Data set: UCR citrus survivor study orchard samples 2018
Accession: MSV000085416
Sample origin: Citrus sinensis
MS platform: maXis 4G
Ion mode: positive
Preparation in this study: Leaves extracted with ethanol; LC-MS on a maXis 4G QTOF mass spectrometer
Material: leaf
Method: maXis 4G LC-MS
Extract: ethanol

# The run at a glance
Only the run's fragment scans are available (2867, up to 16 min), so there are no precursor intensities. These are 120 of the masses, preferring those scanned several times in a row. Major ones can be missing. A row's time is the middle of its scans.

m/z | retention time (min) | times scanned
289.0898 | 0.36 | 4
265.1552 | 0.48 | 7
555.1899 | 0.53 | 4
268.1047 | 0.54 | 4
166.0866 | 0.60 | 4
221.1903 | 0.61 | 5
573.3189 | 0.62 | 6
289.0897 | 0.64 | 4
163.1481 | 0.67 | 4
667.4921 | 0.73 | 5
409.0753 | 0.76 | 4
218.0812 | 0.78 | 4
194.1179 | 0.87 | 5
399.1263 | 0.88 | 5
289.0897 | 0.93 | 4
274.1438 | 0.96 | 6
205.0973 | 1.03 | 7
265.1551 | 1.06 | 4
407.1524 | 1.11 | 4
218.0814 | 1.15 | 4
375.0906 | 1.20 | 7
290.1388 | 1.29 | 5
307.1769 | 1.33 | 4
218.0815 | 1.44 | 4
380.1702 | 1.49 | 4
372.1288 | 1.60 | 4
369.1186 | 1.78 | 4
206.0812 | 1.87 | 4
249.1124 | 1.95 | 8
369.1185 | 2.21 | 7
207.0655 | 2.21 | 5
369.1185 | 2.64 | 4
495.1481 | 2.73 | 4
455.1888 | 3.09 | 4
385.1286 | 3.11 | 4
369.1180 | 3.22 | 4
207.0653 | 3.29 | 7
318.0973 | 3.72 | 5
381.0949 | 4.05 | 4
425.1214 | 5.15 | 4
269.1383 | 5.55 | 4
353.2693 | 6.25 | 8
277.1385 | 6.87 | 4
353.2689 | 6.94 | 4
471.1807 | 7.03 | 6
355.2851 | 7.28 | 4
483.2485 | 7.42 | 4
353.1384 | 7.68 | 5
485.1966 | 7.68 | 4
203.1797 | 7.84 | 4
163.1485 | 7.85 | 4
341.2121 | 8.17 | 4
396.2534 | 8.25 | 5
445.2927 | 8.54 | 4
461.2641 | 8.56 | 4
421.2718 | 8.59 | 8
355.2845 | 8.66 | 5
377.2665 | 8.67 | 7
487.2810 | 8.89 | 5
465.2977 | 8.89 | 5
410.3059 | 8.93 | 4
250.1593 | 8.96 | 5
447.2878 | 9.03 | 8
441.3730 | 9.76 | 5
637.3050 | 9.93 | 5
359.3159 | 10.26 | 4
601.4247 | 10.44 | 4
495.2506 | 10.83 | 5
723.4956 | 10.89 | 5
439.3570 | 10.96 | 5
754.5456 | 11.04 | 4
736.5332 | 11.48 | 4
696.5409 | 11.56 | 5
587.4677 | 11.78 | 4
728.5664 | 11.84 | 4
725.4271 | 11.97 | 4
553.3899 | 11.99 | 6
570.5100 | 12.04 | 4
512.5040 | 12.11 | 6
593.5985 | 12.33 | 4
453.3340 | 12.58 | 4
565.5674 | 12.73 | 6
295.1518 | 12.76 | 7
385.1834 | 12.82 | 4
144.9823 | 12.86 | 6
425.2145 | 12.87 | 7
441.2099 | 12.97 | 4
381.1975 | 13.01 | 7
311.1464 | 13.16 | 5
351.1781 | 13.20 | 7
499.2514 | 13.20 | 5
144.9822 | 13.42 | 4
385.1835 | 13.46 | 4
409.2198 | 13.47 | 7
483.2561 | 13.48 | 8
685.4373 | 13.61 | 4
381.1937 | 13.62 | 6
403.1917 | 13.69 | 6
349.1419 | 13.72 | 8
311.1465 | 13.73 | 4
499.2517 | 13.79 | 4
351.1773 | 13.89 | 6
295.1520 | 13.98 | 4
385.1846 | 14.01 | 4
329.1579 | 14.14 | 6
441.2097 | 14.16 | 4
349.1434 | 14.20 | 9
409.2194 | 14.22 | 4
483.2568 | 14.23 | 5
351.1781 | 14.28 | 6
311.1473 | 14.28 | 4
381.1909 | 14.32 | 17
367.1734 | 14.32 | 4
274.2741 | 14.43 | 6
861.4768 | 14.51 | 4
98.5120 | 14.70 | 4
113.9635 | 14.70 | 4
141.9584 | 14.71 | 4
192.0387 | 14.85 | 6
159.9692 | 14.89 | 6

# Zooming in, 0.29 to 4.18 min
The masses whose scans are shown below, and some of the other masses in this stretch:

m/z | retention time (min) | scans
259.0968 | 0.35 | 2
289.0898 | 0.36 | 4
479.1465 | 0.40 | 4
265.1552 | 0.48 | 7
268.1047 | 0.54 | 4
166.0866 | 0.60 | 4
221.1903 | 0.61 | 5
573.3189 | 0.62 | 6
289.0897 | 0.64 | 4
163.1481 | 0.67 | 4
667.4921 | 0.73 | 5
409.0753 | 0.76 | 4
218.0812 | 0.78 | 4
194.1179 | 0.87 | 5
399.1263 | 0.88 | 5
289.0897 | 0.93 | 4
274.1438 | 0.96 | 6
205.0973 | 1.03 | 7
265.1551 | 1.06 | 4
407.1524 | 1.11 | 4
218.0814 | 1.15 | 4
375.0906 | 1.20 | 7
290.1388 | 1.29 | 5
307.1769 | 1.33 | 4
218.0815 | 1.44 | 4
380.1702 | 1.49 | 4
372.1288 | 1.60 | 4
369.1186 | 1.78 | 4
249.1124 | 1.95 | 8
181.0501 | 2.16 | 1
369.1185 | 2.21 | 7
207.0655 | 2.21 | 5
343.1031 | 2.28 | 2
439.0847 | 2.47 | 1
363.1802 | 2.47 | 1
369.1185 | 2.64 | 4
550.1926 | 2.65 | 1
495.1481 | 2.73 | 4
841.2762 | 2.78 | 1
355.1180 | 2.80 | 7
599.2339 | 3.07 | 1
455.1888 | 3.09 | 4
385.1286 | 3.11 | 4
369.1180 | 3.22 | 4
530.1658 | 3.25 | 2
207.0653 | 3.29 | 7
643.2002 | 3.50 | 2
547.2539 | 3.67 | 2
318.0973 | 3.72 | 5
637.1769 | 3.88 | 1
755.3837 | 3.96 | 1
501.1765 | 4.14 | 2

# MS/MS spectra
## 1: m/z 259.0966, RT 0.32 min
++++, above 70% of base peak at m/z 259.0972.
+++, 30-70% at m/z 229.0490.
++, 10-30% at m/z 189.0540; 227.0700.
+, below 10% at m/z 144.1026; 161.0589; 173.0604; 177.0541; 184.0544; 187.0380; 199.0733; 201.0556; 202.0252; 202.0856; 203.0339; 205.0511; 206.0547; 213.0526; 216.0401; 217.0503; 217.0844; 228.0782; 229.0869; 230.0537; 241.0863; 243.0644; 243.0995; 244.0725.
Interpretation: Ion C15H15O4+, likely [M+H]+ of C15H14O4; structure open. Confidence 0.90.
Assigned peaks: m/z 161.0589 C10H9O2+ loss of C5H6O2; m/z 173.0604 C11H9O2+ loss of C4H6O2; m/z 187.0380 C11H7O3+ loss of C4H8O; m/z 189.0540 C11H9O3+ loss of C4H6O; m/z 203.0339 C11H7O4+ loss of C4H8; m/z 217.0503 C12H9O4+ loss of C3H6; m/z 227.0700 C14H11O3+ loss of CH4O; m/z 229.0490 C13H9O4+ loss of C2H6; m/z 243.0644 C14H11O4+ loss of CH4; m/z 244.0725 C14H12O4+•; m/z 259.0972 C15H15O4+ (precursor)
Ranked candidates for C15H14O4 [M+H]+: Xanthoxyletin, COc1c2c(cc3oc(=O)ccc13)OC(C)(C)C=C2, p=0.24; 5-Methoxyseselin, COc1cc2c(c3oc(=O)ccc13)C=CC(C)(C)O2, p=0.07; none of these, p=0.69

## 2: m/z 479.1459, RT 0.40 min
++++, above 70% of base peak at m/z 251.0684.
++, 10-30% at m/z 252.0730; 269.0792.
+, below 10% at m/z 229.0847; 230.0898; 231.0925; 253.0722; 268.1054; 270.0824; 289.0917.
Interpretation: Ion formula C28H24NaO6+; adduct and structure open. Confidence 0.99. Class: Coumarins and derivatives.
Assigned peaks: m/z 251.0684 C14H12NaO3+; m/z 269.0792 C14H14NaO4+

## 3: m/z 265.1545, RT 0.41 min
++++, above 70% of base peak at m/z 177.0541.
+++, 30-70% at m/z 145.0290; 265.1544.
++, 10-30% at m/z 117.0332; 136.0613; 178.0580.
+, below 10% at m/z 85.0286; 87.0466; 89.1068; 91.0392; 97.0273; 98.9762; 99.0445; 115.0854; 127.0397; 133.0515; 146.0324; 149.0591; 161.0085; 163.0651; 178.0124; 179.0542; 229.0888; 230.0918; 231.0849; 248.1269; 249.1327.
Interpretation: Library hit: Feruloylputrescine; C14H20N2O3; [M+H]+; c1c(C=CC(=O)NCCCCN)ccc(O)c1OC.
Assigned peaks: m/z 89.1068 C4H13N2+ (*NCCCCN); m/z 117.0332 C8H5O+ loss of C6H16N2O2; m/z 145.0290 C9H5O2+; m/z 149.0591 C9H9O2+ (*C=Cc1ccc(O)c(OC)c1); m/z 177.0541 C10H9O3+ feruloyl acylium; m/z 265.1544 C14H21N2O3+ (precursor)

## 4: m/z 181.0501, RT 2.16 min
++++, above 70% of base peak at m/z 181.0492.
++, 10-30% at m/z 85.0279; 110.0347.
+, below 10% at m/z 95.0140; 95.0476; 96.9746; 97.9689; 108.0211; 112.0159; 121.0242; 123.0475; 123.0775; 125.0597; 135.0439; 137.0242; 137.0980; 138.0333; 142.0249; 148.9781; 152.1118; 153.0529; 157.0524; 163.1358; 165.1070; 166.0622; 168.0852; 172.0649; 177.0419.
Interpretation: Ion formula probably C9H9O4+.

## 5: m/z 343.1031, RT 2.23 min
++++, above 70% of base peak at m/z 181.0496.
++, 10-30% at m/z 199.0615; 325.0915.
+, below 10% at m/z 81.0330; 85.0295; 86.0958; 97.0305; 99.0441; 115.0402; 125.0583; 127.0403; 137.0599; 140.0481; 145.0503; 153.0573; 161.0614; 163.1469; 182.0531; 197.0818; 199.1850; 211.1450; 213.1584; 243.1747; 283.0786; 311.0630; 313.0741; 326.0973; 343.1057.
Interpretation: Ion formula probably C15H19O9+. A better scan would help confirm this. Confidence 0.81.
Assigned peaks: m/z 81.0330 C5H5O+; m/z 181.0496 C9H9O4+ loss of C6H10O5; m/z 325.0915 C15H17O8+ loss of H2O; m/z 343.1057 C15H19O9+ (precursor)

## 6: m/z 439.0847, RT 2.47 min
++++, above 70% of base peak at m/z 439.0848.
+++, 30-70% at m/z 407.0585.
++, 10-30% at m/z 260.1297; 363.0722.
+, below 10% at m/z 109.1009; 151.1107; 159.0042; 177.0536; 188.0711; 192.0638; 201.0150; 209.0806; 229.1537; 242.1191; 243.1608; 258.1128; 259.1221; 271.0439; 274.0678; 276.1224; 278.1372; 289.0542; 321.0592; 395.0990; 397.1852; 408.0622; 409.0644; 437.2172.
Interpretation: Ion C17H20NaO12+, likely [M+Na]+ of C17H20O12; structure open. Confidence 0.95.
Assigned peaks: m/z 109.1009 C8H13+; m/z 151.1107 C10H15O+; m/z 177.0536 C10H9O3+; m/z 201.0150 C9H6NaO4+; m/z 209.0806 C11H13O4+; m/z 271.0439 C11H11O8+ loss of C6H9NaO4; m/z 289.0542 C11H13O9+ loss of C6H7NaO3; m/z 363.0722 C17H15O9+; m/z 407.0585 C16H16NaO11+ loss of CH4O; m/z 439.0848 C17H20NaO12+ (precursor)

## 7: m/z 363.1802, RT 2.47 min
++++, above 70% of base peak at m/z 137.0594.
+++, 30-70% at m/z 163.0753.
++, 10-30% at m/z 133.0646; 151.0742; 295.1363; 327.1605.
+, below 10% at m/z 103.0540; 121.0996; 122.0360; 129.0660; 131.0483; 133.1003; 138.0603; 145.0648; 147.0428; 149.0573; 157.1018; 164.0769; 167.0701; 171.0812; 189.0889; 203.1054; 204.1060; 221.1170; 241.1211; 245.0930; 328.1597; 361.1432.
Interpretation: Likely Secoisolariciresinol, COc1cc(CC(CO)C(CO)Cc2ccc(O)c(OC)c2)ccc1O (C20H26O6, [M+H]+). Confidence 0.88. Class: Dibenzylbutane lignans.
Assigned peaks: m/z 133.0646 C9H9O+; m/z 137.0594 C8H9O2+ (*Cc1ccc(O)c(OC)c1); m/z 163.0753 C10H11O2+; m/z 167.0701 C9H11O3+ loss of C11H16O3
Ranked candidates for C20H26O6 [M+H]+: Secoisolariciresinol, COc1cc(CC(CO)C(CO)Cc2ccc(O)c(OC)c2)ccc1O, p=0.88; none of these, p=0.12

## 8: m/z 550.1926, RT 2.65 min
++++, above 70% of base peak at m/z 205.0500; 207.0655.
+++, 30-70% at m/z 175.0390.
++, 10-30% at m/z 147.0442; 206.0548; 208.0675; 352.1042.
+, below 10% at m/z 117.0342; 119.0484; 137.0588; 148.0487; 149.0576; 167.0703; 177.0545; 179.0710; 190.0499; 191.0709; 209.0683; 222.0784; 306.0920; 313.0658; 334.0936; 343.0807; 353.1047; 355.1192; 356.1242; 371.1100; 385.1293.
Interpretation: Ion formula C26H32NO12+; adduct and structure open. Confidence 0.98.
Assigned peaks: m/z 119.0484 C8H7O+; m/z 147.0442 C9H7O2+; m/z 175.0390 C10H7O3+; m/z 177.0545 C10H9O3+; m/z 179.0710 C10H11O3+; m/z 205.0500 C11H9O4+; m/z 207.0655 C11H11O4+; m/z 343.0807 C18H15O7+; m/z 385.1293 C21H21O7+ loss of C5H11NO5

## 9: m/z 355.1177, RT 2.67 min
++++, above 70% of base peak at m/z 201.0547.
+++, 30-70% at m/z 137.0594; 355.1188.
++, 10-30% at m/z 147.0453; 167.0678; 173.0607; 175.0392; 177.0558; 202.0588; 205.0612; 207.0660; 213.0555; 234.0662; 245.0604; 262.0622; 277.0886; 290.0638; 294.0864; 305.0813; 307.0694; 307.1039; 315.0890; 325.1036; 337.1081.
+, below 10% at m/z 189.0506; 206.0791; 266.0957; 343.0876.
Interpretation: Ion formula C20H19O6+; adduct and structure open. Confidence 0.95.
Assigned peaks: m/z 137.0594 C8H9O2+; m/z 175.0392 C10H7O3+ loss of C10H12O3; m/z 201.0547 C12H9O3+ loss of C8H10O3; m/z 207.0660 C11H11O4+ loss of C9H8O2; m/z 213.0555 C13H9O3+ loss of C7H10O3; m/z 245.0604 C17H9O2+; m/z 262.0622 C17H10O3+•; m/z 305.0813 C19H13O4+; m/z 337.1081 C20H17O5+ loss of H2O; m/z 355.1188 C20H19O6+ (precursor)

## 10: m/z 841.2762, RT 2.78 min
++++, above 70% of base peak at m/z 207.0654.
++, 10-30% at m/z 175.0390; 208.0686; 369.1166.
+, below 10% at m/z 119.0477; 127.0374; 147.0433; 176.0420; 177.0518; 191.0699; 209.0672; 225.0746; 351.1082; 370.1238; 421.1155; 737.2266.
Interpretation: Ion formula C38H49O21+; adduct and structure open. Confidence 0.95.
Assigned peaks: m/z 147.0433 C9H7O2+; m/z 175.0390 C10H7O3+; m/z 207.0654 C11H11O4+; m/z 351.1082 C17H19O8+; m/z 369.1166 C17H21O9+

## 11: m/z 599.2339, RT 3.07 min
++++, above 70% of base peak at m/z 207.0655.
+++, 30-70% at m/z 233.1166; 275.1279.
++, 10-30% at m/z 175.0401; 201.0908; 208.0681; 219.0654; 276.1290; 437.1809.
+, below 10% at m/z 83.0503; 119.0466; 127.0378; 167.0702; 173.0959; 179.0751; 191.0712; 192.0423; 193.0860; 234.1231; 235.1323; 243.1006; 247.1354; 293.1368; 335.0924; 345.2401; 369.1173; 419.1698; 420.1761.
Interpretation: Ion formula C28H39O14+; adduct and structure open. Confidence 0.94.
Assigned peaks: m/z 167.0702 C9H11O3+; m/z 191.0712 C11H11O3+; m/z 201.0908 C13H13O2+; m/z 207.0655 C11H11O4+; m/z 219.0654 C12H11O4+; m/z 233.1166 C14H17O3+; m/z 235.1323 C14H19O3+; m/z 275.1279 C16H19O4+; m/z 369.1173 C17H21O9+; m/z 419.1698 C22H27O8+ loss of C6H12O6; m/z 437.1809 C22H29O9+ loss of C6H10O5

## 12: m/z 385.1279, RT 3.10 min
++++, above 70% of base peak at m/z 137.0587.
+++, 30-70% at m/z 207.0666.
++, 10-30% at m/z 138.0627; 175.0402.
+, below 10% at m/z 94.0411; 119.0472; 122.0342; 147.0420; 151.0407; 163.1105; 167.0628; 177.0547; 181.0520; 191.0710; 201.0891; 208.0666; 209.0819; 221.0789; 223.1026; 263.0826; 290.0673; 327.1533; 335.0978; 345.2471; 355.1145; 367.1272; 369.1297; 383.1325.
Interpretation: Ion formula C21H21O7+; adduct and structure open. Confidence 0.97.
Assigned peaks: m/z 137.0587 C8H9O2+; m/z 177.0547 C10H9O3+; m/z 191.0710 C11H11O3+ loss of C10H10O4

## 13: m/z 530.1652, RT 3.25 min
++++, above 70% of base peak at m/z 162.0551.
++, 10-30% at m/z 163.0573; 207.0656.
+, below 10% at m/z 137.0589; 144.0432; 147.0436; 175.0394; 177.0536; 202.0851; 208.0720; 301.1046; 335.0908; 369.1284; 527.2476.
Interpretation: Ion formula C26H28NO11+; adduct and structure open. Confidence 0.99.
Assigned peaks: m/z 162.0551 C9H8NO2+; m/z 207.0656 C11H11O4+

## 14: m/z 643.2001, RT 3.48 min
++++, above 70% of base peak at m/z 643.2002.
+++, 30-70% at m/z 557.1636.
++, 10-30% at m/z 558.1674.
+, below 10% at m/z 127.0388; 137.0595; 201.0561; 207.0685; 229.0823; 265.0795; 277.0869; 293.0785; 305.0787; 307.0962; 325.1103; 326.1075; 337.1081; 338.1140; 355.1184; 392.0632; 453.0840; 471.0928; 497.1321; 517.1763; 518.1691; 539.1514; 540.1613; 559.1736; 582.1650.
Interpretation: [M+Na]+ of C30H36O14; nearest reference COc1cc(C2Oc3c(OC)cc(C=CC(=O)OCC4OC(OC(C)(C)C(=O)O)C(O)C(O)C4O)cc3C2CO)ccc1O, or a close isomer.
Assigned peaks: m/z 137.0595 C8H9O2+; m/z 305.0787 C17H14NaO4+; m/z 337.1081 C20H17O5+; m/z 643.2002 C30H36NaO14+ (precursor)

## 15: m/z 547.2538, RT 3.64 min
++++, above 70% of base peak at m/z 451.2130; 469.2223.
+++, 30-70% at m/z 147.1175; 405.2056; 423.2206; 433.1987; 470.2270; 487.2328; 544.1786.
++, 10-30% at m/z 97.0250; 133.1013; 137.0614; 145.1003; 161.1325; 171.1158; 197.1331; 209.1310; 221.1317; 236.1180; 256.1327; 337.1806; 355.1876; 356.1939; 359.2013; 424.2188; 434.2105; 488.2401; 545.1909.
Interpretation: Ion formula C29H39O10+; adduct and structure open. Confidence 0.97.
Assigned peaks: m/z 133.1013 C10H13+; m/z 145.1003 C11H13+; m/z 147.1175 C11H15+; m/z 161.1325 C12H17+; m/z 171.1158 C13H15+; m/z 197.1331 C15H17+; m/z 221.1317 C17H17+; m/z 337.1806 C22H25O3+; m/z 405.2056 C26H29O4+; m/z 451.2130 C27H31O6+; m/z 469.2223 C27H33O7+ loss of C2H6O3; m/z 487.2328 C27H35O8+ loss of C2H4O2; m/z 488.2401 C27H36O8+•

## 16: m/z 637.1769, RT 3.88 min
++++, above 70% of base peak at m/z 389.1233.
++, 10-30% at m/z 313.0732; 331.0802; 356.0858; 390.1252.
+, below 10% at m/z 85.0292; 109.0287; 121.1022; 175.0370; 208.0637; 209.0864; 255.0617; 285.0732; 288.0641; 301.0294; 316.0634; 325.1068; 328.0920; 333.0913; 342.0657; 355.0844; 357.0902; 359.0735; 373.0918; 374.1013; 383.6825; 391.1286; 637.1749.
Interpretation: Ion C29H33O16+, likely [M+H]+ of C29H32O16; structure open. Confidence 0.96.
Assigned peaks: m/z 331.0802 C17H15O7+; m/z 373.0918 C19H17O8+; m/z 389.1233 C20H21O8+; m/z 637.1749 C29H33O16+ (precursor)

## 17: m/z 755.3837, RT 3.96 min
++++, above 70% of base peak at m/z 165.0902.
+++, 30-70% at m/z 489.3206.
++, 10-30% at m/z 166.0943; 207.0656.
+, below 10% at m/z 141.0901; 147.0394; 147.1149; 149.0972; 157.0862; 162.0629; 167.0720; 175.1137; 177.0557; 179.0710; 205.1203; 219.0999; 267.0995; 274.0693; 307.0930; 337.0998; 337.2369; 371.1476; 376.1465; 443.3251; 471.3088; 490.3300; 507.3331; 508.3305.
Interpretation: C41H49F2N8O4+ fits the precursor's mass; [M+H]+ of C41H48F2N8O4. Structure not assigned.
Assigned peaks: m/z 147.0394 C4H7N2O4+; m/z 177.0557 C7H10FO4+; m/z 219.0999 C6H12FN6O2+

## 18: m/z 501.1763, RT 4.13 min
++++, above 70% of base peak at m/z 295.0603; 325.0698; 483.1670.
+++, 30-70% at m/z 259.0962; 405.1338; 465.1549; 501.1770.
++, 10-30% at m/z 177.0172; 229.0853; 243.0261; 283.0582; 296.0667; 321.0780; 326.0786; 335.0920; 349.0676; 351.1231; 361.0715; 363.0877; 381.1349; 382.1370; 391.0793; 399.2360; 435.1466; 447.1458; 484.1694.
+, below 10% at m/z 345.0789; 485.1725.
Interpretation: Ion C26H29O10+, likely [M+H]+ of C26H28O10; structure open. Confidence 0.93.
Assigned peaks: m/z 177.0172 C9H5O4+; m/z 229.0853 C14H13O3+; m/z 259.0962 C15H15O4+; m/z 295.0603 C17H11O5+; m/z 296.0667 C17H12O5+•; m/z 325.0698 C18H13O6+ loss of C8H16O4; m/z 326.0786 C18H14O6+•; m/z 335.0920 C20H15O5+ loss of C6H14O5; m/z 351.1231 C21H19O5+ loss of C5H10O5; m/z 405.1338 C24H21O6+; m/z 465.1549 C26H25O8+ loss of 2 H2O; m/z 501.1770 C26H29O10+ (precursor)

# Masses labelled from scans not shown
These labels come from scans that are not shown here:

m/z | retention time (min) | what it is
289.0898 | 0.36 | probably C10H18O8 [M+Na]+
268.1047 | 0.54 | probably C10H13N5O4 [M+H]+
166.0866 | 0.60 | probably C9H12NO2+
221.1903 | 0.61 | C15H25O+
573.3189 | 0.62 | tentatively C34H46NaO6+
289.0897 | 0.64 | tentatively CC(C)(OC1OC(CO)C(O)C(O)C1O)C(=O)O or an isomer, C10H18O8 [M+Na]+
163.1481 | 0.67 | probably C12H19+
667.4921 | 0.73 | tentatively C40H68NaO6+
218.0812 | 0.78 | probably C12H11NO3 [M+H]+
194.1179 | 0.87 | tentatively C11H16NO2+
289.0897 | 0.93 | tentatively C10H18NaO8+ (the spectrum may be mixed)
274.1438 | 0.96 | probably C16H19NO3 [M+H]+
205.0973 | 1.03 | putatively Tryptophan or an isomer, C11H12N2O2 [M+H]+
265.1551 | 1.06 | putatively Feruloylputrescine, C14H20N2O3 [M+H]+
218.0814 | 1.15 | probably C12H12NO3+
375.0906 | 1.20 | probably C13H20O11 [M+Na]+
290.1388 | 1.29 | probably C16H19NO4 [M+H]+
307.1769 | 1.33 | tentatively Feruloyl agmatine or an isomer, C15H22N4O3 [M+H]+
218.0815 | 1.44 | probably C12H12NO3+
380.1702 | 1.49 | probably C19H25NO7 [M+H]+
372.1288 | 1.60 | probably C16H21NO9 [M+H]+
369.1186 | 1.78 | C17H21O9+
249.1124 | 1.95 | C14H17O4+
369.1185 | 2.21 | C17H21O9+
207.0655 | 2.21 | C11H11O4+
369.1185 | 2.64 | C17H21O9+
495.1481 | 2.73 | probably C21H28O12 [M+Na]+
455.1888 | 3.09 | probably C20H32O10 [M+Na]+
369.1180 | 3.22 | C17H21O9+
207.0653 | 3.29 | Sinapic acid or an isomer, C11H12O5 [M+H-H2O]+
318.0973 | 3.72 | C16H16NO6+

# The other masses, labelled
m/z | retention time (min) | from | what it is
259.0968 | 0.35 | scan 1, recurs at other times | probably C15H14O4 [M+H]+ (perhaps background, or a peak's tail)
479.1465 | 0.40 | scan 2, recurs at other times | C28H24NaO6+ (perhaps background, or a peak's tail)
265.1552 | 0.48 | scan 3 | putatively Feruloylputrescine, C14H20N2O3 [M+H]+
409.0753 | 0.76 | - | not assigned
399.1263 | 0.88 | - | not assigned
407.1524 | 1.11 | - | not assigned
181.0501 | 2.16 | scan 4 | tentatively C9H9O4+
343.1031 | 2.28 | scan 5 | tentatively C15H19O9+
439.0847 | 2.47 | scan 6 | probably C17H20O12 [M+Na]+
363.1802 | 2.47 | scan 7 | likely Secoisolariciresinol, C20H26O6 [M+H]+
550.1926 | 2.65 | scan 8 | C26H32NO12+
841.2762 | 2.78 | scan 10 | C38H49O21+
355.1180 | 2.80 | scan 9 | C20H19O6+
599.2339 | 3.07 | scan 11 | C28H39O14+
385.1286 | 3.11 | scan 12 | C21H21O7+
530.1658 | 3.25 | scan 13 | C26H28NO11+
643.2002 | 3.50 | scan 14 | tentatively COc1cc(C2Oc3c(OC)cc(C=CC(=O)OCC4OC(OC(C)(C)C(=O)O)C(O)C(O)C4O)cc3C2CO)ccc1O or an isomer, C30H36O14 [M+Na]+
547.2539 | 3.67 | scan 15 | C29H39O10+
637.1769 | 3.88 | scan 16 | probably C29H32O16 [M+H]+
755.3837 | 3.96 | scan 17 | probably C41H48F2N8O4 [M+H]+
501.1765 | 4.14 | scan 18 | probably C26H28O10 [M+H]+